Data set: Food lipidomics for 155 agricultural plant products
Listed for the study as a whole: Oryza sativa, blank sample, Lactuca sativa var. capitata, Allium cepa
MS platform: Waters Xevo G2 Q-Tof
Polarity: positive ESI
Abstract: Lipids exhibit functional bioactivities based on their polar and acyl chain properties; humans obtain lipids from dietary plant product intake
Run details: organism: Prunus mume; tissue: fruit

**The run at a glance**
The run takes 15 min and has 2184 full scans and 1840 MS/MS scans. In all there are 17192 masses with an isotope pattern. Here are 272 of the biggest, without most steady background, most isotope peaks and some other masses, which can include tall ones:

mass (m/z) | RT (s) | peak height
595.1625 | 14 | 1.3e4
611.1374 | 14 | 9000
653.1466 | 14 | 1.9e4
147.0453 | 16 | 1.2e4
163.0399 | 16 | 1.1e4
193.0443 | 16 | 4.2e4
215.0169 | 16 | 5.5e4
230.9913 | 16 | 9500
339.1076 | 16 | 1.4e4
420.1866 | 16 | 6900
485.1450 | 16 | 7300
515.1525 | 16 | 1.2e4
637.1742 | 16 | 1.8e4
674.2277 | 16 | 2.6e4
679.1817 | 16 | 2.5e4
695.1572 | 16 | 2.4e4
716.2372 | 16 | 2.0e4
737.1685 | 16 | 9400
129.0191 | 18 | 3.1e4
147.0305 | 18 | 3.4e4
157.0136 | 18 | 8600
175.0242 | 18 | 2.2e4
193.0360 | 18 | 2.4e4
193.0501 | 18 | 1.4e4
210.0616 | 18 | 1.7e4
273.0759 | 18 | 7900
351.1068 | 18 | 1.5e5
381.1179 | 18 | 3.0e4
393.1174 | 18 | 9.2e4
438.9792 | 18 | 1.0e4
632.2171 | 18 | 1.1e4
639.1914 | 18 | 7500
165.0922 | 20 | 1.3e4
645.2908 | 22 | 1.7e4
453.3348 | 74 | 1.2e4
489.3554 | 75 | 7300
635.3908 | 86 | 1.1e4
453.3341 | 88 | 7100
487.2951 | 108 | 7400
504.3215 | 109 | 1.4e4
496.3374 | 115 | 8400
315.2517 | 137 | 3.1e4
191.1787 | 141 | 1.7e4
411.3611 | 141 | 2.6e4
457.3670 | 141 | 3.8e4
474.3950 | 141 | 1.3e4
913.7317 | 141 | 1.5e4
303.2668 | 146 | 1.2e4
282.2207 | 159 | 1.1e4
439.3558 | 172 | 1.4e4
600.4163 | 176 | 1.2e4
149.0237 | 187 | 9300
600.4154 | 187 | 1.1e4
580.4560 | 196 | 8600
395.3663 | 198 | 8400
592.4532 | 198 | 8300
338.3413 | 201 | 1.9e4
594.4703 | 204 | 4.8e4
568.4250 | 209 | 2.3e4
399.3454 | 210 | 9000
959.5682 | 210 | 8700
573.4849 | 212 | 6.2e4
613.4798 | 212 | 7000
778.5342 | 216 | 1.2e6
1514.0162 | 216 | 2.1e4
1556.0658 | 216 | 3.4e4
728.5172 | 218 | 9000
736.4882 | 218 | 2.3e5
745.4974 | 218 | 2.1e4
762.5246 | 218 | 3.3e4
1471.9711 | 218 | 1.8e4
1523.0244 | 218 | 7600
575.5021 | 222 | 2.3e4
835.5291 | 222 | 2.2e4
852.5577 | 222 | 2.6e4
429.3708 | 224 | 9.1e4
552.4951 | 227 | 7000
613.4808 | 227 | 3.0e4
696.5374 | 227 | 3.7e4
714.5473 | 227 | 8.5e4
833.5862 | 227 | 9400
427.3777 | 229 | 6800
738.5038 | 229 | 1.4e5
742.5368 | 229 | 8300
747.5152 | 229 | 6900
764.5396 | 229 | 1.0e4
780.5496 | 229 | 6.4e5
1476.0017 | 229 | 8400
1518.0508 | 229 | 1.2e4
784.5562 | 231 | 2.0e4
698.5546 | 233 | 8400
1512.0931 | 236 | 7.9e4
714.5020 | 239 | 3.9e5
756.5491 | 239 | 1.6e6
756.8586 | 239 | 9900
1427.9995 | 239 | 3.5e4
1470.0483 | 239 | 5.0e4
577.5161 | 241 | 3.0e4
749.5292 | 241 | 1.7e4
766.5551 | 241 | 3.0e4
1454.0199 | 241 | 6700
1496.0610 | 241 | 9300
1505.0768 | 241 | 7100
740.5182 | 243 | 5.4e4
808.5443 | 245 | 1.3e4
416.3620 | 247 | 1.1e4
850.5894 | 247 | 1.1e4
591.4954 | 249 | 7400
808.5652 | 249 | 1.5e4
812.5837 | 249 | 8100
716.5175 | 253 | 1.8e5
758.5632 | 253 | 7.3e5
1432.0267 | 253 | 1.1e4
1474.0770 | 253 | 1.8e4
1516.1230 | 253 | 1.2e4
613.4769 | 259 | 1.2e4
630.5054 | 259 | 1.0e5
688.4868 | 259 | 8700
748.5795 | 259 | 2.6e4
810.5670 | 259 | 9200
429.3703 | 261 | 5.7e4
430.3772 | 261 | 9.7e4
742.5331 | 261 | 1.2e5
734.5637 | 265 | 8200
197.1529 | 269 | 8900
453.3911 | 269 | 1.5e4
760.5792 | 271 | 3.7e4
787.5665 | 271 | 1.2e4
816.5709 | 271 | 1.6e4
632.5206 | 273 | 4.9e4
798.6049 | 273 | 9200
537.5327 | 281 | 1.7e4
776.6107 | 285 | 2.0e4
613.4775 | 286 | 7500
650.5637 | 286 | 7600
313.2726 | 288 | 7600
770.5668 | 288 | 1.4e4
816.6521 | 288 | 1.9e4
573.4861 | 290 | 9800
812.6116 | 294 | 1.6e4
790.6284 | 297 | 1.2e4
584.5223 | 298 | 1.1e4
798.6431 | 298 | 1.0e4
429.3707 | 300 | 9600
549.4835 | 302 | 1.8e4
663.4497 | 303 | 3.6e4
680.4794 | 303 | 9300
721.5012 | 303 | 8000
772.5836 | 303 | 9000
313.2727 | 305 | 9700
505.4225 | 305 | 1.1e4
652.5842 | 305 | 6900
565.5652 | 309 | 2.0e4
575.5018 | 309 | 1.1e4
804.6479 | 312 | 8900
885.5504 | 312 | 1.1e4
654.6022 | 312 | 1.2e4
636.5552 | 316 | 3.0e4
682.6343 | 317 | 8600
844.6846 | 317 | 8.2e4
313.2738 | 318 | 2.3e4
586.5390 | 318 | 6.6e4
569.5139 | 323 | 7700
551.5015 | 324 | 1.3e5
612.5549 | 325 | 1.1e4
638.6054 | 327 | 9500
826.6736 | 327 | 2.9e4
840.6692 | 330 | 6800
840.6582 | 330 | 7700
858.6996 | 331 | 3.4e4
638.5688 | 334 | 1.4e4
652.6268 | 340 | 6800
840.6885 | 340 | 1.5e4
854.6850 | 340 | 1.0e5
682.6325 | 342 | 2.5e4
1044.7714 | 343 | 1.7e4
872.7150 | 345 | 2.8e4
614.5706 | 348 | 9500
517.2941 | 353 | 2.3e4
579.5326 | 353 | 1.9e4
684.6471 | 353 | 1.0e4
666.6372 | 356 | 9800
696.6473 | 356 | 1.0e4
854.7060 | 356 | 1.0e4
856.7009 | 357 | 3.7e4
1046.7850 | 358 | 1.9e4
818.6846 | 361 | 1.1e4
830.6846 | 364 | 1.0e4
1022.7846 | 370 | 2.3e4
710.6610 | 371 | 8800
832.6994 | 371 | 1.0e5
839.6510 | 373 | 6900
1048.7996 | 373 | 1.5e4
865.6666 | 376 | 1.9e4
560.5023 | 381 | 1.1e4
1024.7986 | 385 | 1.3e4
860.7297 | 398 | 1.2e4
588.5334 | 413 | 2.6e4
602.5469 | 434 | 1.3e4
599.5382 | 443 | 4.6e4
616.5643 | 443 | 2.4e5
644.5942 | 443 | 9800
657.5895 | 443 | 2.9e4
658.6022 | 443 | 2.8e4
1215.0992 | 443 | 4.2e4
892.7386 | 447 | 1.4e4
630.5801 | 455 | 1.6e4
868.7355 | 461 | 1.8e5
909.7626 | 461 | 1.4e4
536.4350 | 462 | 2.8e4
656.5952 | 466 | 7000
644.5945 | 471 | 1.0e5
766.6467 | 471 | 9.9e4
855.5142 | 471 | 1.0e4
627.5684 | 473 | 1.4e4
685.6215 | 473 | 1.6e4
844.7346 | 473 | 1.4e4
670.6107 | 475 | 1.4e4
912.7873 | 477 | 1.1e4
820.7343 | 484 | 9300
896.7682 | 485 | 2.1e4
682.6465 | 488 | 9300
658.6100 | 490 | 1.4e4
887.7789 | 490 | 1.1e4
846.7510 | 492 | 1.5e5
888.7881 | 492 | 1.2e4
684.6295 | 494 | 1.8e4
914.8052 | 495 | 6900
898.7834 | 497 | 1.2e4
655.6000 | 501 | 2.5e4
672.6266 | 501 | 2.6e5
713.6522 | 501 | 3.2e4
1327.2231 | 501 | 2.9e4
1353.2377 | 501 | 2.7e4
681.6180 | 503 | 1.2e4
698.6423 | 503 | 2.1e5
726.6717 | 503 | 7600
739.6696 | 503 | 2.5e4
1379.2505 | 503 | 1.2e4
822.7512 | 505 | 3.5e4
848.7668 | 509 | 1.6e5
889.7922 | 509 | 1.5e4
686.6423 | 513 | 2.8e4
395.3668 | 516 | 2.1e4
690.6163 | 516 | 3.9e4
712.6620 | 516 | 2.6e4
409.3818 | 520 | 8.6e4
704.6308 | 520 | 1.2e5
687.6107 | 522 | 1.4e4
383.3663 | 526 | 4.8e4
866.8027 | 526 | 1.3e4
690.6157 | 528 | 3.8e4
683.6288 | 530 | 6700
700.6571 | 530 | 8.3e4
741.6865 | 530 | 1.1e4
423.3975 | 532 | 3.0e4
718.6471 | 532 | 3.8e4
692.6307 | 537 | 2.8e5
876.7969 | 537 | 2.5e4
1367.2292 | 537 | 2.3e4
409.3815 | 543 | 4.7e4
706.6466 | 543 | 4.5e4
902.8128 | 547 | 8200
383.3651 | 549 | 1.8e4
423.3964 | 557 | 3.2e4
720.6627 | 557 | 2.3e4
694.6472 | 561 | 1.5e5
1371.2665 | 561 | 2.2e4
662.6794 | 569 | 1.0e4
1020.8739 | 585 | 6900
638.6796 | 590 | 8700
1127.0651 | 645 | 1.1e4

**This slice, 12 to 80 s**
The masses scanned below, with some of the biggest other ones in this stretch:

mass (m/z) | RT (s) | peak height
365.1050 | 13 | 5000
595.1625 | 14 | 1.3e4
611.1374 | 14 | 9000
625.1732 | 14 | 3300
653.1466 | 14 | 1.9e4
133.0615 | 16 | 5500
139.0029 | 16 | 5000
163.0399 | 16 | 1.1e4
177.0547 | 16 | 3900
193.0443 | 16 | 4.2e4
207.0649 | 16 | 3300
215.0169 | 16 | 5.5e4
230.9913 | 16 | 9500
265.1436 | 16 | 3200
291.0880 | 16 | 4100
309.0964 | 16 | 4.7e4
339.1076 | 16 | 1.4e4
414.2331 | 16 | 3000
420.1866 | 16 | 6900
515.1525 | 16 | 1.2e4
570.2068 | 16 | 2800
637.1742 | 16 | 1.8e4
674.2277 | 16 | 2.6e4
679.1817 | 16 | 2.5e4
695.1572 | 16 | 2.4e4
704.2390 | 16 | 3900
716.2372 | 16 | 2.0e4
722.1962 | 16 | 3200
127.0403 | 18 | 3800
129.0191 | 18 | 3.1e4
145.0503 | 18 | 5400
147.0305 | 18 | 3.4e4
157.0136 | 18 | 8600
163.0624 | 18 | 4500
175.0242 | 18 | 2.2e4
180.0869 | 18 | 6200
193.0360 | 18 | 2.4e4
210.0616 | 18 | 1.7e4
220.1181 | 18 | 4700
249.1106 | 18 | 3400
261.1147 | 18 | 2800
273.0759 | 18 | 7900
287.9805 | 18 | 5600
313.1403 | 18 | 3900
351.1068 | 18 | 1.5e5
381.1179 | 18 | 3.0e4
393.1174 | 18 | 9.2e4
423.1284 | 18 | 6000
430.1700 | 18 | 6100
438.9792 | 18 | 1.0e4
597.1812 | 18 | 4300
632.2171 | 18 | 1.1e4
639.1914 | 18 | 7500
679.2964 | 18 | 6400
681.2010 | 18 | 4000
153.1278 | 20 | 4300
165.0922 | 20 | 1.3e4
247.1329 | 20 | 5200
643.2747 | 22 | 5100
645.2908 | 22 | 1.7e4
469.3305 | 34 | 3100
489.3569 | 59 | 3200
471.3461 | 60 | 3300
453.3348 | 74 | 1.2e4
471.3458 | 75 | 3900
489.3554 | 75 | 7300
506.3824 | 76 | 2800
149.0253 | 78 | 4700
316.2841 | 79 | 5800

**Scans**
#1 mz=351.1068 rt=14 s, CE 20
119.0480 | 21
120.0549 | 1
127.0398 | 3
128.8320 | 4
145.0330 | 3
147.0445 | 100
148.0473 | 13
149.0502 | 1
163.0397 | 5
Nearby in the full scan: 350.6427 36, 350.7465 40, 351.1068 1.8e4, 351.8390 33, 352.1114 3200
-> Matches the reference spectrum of [4-acetyloxy-2,5-dihydroxy-6-(hydroxymethyl)oxan-3-yl] (E)-3-(4-hydroxyphenyl)prop-2-enoate. Formula C17H20O9, ion [M+H-H2O]+, structure CC(=O)OC1C(O)C(CO)OC(O)C1OC(=O)C=Cc1ccc(O)cc1. Stereochemistry is not determined.
Fragment ions:
127.0398 = C6H7O3+
147.0445 = C9H7O2+

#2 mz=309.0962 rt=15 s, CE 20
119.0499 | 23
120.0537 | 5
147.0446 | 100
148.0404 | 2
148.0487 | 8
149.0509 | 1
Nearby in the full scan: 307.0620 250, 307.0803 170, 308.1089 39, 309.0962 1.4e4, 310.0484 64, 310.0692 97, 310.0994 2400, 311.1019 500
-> [M+H-H2O]+ of C15H18O8; a weak lead is O=C(C=Cc1ccc(O)cc1)OC1C(O)OC(CO)C(O)C1O or something close to it. Estimated probability 0.51.
Fragment ions:
119.0499 = C8H7O+
147.0446 = C9H7O2+

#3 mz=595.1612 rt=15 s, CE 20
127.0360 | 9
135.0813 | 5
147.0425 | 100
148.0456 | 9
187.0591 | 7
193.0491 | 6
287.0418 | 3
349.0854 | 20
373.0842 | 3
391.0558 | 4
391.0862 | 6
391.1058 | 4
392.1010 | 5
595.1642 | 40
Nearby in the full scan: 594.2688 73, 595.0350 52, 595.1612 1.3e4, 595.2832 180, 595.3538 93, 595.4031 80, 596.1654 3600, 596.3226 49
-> Best ion formula, uncertain: C25H32NaO15+. Estimated probability 0.53.
Fragment ions:
127.0360 = C4H8NaO3+
135.0813 = C9H11O+
147.0425 = C7H8NaO2+
187.0591 = C8H11O5+
193.0491 = C10H9O4+
595.1642 = C25H32NaO15+ (precursor)

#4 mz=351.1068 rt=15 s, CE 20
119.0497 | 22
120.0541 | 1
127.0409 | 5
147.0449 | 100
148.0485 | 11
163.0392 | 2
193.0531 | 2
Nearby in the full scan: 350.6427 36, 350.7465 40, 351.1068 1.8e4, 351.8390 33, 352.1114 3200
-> Composition C17H19O8+; not identified further. Estimated probability 1.00.
Fragment ions:
119.0497 = C8H7O+
147.0449 = C9H7O2+

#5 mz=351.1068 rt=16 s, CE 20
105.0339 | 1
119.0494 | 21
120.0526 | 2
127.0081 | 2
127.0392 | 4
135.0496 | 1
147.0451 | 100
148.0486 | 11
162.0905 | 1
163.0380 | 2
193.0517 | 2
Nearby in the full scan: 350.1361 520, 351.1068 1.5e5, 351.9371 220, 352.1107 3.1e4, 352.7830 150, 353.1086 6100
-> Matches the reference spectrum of [4-acetyloxy-2,5-dihydroxy-6-(hydroxymethyl)oxan-3-yl] (E)-3-(4-hydroxyphenyl)prop-2-enoate. Formula C17H20O9, ion [M+H-H2O]+, structure CC(=O)OC1C(O)C(CO)OC(O)C1OC(=O)C=Cc1ccc(O)cc1. Stereochemistry is not determined.
Fragment ions:
119.0494 = C8H7O+
127.0392 = C6H7O3+

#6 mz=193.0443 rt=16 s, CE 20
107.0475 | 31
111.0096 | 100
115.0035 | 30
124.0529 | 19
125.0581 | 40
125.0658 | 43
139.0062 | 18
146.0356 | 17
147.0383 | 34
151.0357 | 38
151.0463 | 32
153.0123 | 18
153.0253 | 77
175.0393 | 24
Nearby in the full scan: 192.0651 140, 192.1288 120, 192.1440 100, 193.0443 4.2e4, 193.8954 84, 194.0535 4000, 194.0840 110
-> Mass differences fit C2H2O to 151.0357. Formula: undetermined. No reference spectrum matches.

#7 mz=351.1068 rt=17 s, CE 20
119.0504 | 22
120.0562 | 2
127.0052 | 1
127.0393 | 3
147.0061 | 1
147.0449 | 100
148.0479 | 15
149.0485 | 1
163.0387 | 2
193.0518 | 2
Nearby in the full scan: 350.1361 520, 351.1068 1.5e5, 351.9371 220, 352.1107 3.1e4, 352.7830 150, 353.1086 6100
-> Composition C17H19O8+; not identified further. Estimated probability 1.00.
Fragment ions:
147.0449 = C9H7O2+

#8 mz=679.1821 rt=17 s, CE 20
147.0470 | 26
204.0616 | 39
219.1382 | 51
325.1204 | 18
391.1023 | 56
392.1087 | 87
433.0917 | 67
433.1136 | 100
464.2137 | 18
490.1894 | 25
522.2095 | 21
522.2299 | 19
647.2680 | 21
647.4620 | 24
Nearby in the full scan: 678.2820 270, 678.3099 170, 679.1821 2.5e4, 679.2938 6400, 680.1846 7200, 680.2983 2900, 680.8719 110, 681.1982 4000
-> Best ion formula, uncertain: C29H36NaO17+. Estimated probability 0.80.
Fragment ions:
219.1382 = C14H19O2+
325.1204 = C21H18NaO2+
391.1023 = C19H19O9+
433.1136 = C21H21O10+

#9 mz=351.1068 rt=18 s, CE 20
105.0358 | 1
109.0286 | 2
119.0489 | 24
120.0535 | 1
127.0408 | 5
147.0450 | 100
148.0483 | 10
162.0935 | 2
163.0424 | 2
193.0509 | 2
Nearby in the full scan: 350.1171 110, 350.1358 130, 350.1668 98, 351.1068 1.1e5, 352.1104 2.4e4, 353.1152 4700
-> Precursor ion composition C17H19O8+; no structure assigned.
Fragment ions:
119.0489 = C8H7O+
147.0450 = C9H7O2+

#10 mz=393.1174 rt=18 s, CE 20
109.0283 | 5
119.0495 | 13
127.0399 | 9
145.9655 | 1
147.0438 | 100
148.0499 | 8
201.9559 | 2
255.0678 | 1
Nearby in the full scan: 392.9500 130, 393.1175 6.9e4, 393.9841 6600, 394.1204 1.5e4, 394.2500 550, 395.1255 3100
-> Best ion formula, uncertain: C19H21O9+. Estimated probability 0.83.
Fragment ions:
109.0283 = C6H5O2+
119.0495 = C8H7O+
127.0399 = C6H7O3+
147.0438 = C9H7O2+

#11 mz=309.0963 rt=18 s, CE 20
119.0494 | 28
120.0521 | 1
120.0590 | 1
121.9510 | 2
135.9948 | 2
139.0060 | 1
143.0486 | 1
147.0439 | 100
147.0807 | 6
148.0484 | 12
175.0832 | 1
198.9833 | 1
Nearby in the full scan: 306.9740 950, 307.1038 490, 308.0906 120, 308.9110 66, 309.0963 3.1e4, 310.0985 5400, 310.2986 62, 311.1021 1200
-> [M+H-H2O]+ of C15H18O8; a weak lead is O=C(C=Cc1ccc(O)cc1)OC1C(O)OC(CO)C(O)C1O or something close to it. Estimated probability 0.51. Class: Cinnamic acids and derivatives.
Fragment ions:
119.0494 = C8H7O+
147.0439 = C9H7O2+
147.0807 = C10H11O+

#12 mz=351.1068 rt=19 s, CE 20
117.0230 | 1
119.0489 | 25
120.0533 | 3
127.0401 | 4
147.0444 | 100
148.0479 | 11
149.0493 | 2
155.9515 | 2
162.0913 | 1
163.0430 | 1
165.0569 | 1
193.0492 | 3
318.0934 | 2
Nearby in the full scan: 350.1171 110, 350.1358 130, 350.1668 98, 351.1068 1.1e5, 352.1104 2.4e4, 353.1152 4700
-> Composition C17H19O8+; not identified further. Estimated probability 1.00.
Fragment ions:
119.0489 = C8H7O+
147.0444 = C9H7O2+

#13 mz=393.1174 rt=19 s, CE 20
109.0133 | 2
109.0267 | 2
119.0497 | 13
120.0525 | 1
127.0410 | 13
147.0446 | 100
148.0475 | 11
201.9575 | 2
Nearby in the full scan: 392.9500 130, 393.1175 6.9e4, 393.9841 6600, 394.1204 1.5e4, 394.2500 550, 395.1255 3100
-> Best ion formula, uncertain: C19H21O9+. Estimated probability 0.83.
Fragment ions:
119.0497 = C8H7O+
147.0446 = C9H7O2+

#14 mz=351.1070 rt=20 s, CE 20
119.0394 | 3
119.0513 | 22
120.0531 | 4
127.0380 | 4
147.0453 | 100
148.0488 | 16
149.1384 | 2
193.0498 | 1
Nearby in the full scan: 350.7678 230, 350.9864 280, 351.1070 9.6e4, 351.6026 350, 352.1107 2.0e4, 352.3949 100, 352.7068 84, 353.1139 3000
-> Level 4: C17H19O8+.

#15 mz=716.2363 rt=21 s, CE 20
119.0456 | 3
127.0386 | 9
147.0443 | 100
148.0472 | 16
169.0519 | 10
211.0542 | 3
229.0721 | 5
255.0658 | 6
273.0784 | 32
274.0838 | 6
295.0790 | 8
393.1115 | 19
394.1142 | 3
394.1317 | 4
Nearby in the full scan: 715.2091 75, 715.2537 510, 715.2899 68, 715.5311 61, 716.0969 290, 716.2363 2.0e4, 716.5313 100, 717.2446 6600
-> Composition C31H42NO18+; not identified further. Estimated probability 0.99. Class: Carboxylic acids and derivatives.
Fragment ions:
127.0386 = C6H7O3+
147.0443 = C9H7O2+
169.0519 = C11H7NO+•
255.0658 = C15H11O4+
273.0784 = C18H11NO2+•
393.1115 = C26H17O4+

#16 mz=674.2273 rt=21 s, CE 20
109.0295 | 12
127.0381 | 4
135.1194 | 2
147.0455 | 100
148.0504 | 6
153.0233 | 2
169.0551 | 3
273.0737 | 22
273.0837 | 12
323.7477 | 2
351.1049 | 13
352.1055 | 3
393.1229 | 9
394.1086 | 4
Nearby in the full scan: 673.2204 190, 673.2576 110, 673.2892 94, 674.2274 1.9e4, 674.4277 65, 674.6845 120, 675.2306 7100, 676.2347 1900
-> Comes out with scan 8, and the two masses fit one molecule, C29H36O17, as [M+Na]+ there and [M+NH4]+ here. The ion is then C29H40NO17+.

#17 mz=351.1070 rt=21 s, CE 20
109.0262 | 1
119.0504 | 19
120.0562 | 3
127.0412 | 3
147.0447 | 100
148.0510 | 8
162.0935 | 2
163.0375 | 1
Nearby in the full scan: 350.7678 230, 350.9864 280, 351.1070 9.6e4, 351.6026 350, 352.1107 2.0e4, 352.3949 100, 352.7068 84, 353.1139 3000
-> Composition C17H19O8+; not identified further. Estimated probability 1.00.
Fragment ions:
147.0447 = C9H7O2+

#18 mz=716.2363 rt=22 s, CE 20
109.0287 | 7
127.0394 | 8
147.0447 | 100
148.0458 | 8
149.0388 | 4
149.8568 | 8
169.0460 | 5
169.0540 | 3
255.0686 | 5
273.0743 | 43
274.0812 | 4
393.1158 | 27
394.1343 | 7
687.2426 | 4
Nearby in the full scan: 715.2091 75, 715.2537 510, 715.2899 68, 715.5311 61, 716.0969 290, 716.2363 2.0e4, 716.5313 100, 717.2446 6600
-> Composition C31H42NO18+; not identified further. Estimated probability 0.99.
Fragment ions:
109.0287 = C6H5O2+
127.0394 = C6H7O3+
147.0447 = C9H7O2+
273.0743 = C15H13O5+
393.1158 = C29H15NO+•
394.1343 = C15H24NO11+

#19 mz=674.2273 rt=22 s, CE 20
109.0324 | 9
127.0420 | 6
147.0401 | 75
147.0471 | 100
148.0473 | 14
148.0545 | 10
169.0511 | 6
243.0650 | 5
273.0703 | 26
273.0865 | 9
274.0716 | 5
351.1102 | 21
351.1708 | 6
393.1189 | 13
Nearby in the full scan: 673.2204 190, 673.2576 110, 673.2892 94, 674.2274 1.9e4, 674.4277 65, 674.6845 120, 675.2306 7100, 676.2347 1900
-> Appears at about the same time as scan 8, and together they fit one molecule, C29H36O17, as [M+Na]+ there and [M+NH4]+ here. So this ion is probably C29H40NO17+.

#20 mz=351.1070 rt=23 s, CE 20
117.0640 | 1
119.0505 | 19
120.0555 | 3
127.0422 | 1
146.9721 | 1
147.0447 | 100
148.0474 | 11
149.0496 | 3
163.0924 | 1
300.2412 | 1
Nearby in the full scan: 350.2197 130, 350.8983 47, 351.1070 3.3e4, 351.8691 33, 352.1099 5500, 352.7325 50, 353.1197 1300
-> Level 4: C17H19O8+.
Fragment ions:
147.0447 = C9H7O2+

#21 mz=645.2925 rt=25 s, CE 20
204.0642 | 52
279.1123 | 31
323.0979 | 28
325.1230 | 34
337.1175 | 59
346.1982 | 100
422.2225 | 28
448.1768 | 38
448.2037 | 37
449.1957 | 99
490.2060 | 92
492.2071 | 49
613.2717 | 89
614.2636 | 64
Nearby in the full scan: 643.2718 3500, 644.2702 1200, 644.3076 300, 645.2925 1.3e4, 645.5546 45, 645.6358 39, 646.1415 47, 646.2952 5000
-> Mass differences fit CH4O to 613.2717. Formula: undetermined. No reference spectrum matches.

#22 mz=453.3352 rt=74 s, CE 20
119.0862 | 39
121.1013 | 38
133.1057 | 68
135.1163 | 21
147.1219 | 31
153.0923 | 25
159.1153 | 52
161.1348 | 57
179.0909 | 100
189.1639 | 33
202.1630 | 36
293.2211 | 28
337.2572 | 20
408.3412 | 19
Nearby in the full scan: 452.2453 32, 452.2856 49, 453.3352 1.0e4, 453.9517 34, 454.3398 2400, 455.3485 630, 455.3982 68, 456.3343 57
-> Best ion formula, uncertain: C30H45O3+. Some main peaks are unassigned, so the spectrum may be mixed.

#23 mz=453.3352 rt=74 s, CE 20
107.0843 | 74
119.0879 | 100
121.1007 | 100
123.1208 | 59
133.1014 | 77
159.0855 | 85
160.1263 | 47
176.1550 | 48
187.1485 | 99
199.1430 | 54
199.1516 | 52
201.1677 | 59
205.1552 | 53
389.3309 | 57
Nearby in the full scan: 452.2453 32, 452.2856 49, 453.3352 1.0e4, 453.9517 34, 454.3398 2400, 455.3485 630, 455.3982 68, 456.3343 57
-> Best ion formula, uncertain: C30H45O3+. Some main peaks are unassigned, so the spectrum may be mixed.

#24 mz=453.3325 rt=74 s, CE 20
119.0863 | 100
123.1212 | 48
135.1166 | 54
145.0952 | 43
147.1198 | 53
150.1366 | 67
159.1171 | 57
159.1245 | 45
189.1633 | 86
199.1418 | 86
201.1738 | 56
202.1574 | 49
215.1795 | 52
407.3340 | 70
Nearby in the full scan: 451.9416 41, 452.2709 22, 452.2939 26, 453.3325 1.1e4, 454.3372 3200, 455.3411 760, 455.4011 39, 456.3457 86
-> Best ion formula, uncertain: C30H45O3+. This scan alone may not settle the call. Some main peaks are unassigned, so the spectrum may be mixed.

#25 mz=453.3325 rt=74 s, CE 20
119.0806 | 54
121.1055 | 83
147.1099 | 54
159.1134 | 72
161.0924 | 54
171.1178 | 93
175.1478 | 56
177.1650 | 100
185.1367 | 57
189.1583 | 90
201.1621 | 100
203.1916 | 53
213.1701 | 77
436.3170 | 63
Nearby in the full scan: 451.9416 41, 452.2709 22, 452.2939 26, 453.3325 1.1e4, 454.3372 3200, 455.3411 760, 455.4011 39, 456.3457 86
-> Best ion formula, uncertain: C30H45O3+. This scan alone may not settle the call. Some main peaks are unassigned, so the spectrum may be mixed.

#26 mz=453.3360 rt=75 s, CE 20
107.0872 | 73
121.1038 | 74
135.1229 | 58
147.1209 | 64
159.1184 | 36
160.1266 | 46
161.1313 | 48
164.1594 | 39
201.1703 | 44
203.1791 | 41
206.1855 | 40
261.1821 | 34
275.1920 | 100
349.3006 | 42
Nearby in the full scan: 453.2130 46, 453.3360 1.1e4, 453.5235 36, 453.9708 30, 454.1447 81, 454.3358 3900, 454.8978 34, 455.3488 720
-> Best ion formula, uncertain: C30H45O3+. Some main peaks are unassigned, so the spectrum may be mixed.

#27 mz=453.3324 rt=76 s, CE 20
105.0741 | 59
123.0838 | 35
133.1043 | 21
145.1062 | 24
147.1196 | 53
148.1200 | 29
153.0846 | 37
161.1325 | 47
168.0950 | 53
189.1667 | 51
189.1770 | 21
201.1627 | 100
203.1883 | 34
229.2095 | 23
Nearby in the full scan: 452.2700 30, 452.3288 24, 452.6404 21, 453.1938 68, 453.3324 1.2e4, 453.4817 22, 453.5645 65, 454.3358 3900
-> Best ion formula, uncertain: C30H45O3+. This scan alone may not settle the call. Some main peaks are unassigned, so the spectrum may be mixed.

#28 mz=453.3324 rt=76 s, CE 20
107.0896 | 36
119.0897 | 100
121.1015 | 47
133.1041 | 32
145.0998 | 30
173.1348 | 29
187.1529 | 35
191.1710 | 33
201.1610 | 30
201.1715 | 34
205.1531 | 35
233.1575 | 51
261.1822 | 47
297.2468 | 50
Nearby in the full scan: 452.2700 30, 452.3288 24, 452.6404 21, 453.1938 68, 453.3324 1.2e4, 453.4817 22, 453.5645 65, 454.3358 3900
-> Best ion formula, uncertain: C30H45O3+. This scan alone may not settle the call. Some main peaks are unassigned, so the spectrum may be mixed.

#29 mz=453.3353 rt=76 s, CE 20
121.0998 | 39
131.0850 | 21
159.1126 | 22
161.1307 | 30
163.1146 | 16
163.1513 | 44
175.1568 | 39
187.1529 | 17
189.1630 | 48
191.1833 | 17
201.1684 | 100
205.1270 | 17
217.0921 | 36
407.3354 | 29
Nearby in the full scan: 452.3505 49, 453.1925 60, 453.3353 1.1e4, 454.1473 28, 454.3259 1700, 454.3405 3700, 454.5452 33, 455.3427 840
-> Best ion formula, uncertain: C30H45O3+. Some main peaks are unassigned, so the spectrum may be mixed.

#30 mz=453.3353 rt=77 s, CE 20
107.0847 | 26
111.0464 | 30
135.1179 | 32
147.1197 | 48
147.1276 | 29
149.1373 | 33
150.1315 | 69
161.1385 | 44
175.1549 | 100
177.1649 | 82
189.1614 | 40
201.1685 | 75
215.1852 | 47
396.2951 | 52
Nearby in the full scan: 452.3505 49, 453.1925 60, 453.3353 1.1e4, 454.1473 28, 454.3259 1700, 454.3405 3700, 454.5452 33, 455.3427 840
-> Best ion formula, uncertain: C30H45O3+. Some main peaks are unassigned, so the spectrum may be mixed.

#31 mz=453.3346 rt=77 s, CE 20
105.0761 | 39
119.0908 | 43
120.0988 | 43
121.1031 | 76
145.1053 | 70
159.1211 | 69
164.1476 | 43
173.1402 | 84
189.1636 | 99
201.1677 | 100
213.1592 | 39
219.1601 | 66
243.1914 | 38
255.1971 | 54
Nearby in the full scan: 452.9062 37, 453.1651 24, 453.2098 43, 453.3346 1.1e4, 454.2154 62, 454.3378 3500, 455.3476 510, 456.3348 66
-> Best ion formula, uncertain: C30H45O3+. Some main peaks are unassigned, so the spectrum may be mixed.

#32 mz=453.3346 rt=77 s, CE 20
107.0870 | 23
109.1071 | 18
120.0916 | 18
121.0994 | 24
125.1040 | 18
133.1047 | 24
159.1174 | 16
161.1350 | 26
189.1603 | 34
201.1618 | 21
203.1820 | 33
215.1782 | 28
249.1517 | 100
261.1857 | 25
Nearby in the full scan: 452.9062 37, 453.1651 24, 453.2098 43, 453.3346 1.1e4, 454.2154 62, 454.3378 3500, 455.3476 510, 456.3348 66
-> Best ion formula, uncertain: C30H45O3+. Some main peaks are unassigned, so the spectrum may be mixed.

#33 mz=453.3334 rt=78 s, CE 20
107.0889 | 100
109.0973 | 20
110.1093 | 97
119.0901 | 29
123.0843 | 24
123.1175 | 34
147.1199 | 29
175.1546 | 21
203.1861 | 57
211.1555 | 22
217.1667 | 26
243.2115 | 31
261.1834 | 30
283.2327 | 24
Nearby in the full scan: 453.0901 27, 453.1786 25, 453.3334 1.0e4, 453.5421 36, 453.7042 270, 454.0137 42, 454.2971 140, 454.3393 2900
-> Best ion formula, uncertain: C30H45O3+. This scan alone may not settle the call. Some main peaks are unassigned, so the spectrum may be mixed.

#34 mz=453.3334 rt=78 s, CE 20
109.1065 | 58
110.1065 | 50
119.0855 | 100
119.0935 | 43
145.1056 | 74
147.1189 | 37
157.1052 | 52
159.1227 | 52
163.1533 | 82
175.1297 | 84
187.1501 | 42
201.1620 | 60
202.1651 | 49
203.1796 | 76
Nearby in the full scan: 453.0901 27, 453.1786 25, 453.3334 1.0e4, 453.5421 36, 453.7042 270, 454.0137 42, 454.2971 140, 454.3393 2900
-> Composition C30H45O3+; not identified further. Some main peaks are unassigned, so the spectrum may be mixed.

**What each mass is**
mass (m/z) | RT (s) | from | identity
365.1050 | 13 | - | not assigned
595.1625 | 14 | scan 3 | tentatively C25H32NaO15+
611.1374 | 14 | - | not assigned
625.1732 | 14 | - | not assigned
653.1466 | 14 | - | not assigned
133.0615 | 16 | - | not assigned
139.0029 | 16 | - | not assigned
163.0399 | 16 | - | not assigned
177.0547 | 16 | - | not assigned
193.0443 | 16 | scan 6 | not assigned
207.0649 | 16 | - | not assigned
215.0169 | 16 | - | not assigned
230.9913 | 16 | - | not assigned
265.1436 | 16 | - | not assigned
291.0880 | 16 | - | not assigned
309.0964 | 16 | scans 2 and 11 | tentatively O=C(C=Cc1ccc(O)cc1)OC1C(O)OC(CO)C(O)C1O or an isomer, C15H18O8 [M+H-H2O]+
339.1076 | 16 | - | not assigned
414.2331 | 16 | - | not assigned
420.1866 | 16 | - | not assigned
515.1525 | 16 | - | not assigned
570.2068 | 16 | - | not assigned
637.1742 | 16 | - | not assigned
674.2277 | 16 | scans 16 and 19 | tentatively C29H40NO17+, which with 679.1817 and 695.1572 fits [M+NH4]+ of C29H36O17
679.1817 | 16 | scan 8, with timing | probably [M+Na]+ of the molecule that gives 674.2277 (tentatively C29H36O17)
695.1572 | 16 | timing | probably [M+K]+ of the molecule that gives 674.2277 (tentatively C29H36O17)
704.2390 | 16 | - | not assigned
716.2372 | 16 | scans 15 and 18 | C31H42NO18+
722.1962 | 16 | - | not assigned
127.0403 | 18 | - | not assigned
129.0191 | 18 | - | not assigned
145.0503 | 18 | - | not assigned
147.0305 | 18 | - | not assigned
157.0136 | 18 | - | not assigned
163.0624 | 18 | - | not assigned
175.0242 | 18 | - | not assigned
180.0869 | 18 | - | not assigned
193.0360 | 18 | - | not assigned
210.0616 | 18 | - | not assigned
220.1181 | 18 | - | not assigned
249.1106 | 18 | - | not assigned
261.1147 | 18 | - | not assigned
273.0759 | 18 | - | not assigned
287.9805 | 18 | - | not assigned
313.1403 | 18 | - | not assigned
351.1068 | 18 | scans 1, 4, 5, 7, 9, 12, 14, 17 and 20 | putatively [4-acetyloxy-2,5-dihydroxy-6-(hydroxymethyl)oxan-3-yl] (E)-3-(4-hydroxyphenyl)prop-2-enoate or an isomer, C17H20O9 [M+H-H2O]+
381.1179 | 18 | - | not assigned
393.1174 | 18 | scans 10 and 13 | tentatively C19H21O9+
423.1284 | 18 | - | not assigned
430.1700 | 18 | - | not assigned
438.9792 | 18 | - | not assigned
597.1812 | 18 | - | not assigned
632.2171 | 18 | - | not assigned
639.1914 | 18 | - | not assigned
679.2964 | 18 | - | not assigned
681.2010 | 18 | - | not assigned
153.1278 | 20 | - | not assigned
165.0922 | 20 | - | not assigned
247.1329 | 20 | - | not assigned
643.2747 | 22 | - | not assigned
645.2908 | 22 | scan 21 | not assigned
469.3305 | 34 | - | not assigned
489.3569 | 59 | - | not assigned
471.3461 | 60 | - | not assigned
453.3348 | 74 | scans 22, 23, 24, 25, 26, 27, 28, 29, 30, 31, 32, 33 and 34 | tentatively C30H45O3+ (the spectrum may be mixed)
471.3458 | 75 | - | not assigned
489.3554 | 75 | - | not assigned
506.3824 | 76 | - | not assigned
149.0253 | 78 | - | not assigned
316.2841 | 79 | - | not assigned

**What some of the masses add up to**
- At 16 s, 3 masses probably come from one molecule, C29H36O17: 674.2277 [M+NH4]+, 679.1817 [M+Na]+ and 695.1572 [M+K]+.